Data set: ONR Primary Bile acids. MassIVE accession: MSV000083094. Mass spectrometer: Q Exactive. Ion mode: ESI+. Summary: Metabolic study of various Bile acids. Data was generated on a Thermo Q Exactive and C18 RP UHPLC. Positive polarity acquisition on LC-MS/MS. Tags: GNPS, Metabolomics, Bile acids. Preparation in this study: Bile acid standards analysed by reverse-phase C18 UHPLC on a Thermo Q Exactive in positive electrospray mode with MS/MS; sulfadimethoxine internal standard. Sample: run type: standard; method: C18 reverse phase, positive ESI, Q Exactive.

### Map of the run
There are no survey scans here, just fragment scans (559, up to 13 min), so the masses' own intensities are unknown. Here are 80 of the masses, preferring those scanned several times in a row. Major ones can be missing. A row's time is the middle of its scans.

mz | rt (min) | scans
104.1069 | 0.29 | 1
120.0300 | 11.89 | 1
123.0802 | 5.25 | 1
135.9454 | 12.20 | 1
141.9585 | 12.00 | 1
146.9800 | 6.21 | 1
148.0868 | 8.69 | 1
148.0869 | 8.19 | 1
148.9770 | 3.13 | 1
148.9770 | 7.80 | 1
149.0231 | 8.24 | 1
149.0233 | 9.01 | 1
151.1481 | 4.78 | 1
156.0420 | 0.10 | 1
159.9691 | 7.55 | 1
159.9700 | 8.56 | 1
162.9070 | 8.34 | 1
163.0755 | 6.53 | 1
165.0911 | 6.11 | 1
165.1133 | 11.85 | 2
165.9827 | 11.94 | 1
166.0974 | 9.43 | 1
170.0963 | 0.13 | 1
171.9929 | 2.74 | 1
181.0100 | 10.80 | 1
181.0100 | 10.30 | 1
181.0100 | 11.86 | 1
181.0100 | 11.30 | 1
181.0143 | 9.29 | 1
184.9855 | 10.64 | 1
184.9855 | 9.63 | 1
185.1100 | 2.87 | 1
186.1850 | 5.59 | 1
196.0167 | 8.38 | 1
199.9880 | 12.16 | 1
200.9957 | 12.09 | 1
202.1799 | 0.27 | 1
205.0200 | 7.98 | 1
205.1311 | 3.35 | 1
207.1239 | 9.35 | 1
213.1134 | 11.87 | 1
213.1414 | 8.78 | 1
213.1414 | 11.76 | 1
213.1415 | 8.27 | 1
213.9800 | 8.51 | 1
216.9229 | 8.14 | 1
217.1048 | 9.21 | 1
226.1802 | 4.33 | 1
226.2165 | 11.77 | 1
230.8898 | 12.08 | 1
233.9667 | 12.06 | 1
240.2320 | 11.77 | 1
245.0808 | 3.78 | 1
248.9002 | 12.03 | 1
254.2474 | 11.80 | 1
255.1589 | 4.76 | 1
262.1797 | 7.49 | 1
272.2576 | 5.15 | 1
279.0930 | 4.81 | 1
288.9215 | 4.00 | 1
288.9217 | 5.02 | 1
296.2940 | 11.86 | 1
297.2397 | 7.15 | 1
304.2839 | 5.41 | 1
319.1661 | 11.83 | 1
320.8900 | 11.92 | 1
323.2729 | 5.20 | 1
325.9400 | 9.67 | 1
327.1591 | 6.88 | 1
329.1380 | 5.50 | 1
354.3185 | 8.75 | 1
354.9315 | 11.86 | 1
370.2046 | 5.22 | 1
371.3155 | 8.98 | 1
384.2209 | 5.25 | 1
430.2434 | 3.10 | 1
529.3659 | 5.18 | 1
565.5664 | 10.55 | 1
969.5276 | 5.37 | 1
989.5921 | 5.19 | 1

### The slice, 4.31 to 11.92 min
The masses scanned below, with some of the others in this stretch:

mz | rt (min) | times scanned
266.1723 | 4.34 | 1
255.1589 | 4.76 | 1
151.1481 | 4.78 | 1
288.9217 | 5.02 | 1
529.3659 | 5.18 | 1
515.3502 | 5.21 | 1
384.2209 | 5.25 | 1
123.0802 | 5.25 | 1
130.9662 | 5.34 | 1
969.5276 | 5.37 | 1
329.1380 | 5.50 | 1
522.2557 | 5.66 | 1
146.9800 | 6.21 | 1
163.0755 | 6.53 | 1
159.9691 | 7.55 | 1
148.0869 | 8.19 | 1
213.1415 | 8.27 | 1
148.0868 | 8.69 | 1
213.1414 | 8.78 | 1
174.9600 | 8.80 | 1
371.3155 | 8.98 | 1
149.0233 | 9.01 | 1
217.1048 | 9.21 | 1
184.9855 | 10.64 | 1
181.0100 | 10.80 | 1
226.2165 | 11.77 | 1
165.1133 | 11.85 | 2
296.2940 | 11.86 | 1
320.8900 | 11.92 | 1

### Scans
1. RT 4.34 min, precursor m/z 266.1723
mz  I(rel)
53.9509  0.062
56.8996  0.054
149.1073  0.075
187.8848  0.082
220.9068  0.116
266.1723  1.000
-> Ion formula C13H25NNaO3+; adduct and structure open. This ion alone may not settle the call.

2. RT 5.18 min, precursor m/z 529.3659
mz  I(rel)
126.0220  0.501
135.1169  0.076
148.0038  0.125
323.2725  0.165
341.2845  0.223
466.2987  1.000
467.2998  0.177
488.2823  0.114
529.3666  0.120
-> C28H53N2O5S+; most likely C28H49NO5S as [M+NH4]+. No structure assigned. Estimated probability 0.81.
Structure candidates for C28H49NO5S [M+NH4]+, most likely first: CCOC1CCC2(C)C(CCC3C2CCC2(C)C(C(C)CCC(=O)NCCS(=O)(=O)O)CCC32)C1 (in silico) 0.22; not listed 0.78
Peaks: 529.3666 = C28H53N2O5S+ (precursor); 466.2987 = C26H44NO4S+; 135.1169 = C10H15+; 126.0220 = C2H8NO3S+

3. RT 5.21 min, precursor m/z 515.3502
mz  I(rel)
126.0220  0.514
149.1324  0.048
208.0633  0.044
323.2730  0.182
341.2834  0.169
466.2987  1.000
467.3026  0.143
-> Candidate ion formulas, none certain: C27H51N2O5S+ 0.14.

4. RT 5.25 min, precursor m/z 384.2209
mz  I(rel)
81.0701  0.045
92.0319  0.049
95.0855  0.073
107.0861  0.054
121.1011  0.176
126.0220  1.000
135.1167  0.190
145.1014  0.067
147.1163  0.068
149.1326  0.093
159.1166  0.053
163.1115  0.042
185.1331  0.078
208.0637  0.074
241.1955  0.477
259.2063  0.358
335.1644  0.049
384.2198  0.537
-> A weak lead: FA 18:4 amide of taurine, C20H33NO4S, [M+H]+. Estimated probability 0.57.
Peaks: 384.2198 = C20H34NO4S+ (precursor); 259.2063 = C18H27O+; 241.1955 = C18H25+; 208.0637 = C7H14NO4S+; 185.1331 = C14H17+; 163.1115 = C11H15O+; 159.1166 = C12H15+; 149.1326 = C11H17+; 147.1163 = C11H15+; 145.1014 = C11H13+; 135.1167 = C10H15+; 126.0220 = C2H8NO3S+; 121.1011 = C9H13+; 107.0861 = C8H11+; 95.0855 = C7H11+; 81.0701 = C6H9+

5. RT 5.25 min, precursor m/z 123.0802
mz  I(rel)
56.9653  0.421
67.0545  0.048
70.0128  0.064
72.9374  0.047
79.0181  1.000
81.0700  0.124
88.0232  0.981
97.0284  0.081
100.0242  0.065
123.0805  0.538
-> C8H11O+; most likely C8H10O as [M+H]+. No structure assigned.

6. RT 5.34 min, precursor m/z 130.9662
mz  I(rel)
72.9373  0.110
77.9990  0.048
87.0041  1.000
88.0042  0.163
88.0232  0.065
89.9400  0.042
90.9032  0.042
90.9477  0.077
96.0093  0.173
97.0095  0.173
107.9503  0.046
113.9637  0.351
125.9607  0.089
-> Probably not a sample metabolite as such: iron adduct ion, FeC2H5NO2+. Estimated probability 0.97.

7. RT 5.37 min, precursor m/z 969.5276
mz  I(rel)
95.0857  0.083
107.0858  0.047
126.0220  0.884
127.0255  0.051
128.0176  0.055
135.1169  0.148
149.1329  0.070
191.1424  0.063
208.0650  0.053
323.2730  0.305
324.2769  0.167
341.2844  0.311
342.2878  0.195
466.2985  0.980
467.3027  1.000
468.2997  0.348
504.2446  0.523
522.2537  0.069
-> Unassigned.

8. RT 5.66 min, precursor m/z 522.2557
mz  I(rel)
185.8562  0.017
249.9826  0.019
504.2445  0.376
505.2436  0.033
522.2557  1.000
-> Losses from the precursor: H2O to 504.2445. Candidate ion formulas, none certain: C23H40NO12+ 0.80. If right, neutral C23H39NO12, [M+H]+. Assuming C23H40NO12+: fragment formulas: 504.2445 C23H38NO11+, 249.9826 C6H4NO10+.

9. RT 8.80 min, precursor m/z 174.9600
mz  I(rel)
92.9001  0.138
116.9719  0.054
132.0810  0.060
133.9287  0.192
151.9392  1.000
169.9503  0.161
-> Likely inorganic or metal-containing ion. Estimated probability 0.80.

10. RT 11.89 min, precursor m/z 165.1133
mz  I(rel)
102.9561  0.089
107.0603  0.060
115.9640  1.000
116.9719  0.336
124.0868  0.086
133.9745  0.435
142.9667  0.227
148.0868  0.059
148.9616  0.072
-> Best ion formula, uncertain: C8H13N4+. This scan alone may not settle the call. Much of the strong signal is not assigned to this ion.

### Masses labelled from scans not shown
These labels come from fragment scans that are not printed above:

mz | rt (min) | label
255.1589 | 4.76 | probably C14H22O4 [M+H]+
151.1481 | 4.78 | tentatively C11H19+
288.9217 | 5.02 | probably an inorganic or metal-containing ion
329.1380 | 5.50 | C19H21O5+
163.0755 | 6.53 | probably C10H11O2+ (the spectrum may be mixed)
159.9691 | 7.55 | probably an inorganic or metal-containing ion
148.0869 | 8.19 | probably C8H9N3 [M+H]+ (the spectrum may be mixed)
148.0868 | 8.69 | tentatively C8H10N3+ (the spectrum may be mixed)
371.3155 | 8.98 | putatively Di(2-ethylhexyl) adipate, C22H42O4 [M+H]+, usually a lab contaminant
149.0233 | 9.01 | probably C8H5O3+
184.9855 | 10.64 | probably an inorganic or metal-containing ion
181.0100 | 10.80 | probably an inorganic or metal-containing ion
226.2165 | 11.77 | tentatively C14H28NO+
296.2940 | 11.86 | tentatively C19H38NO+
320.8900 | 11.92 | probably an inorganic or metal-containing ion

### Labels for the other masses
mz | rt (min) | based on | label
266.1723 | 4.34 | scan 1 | probably C13H25NNaO3+
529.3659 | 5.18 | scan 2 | probably C28H49NO5S [M+NH4]+
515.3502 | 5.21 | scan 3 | unlabelled
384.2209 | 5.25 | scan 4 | tentatively FA 18:4 amide of taurine, C20H33NO4S [M+H]+
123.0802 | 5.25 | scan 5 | probably C8H10O [M+H]+
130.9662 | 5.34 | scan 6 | probably an iron adduct ion
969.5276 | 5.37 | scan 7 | unlabelled
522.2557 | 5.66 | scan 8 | unlabelled
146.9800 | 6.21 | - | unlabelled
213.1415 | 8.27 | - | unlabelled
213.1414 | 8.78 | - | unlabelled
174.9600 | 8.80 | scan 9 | probably an inorganic or metal-containing ion
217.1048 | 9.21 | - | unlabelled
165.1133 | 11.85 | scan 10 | tentatively C8H13N4+ (the spectrum may be mixed)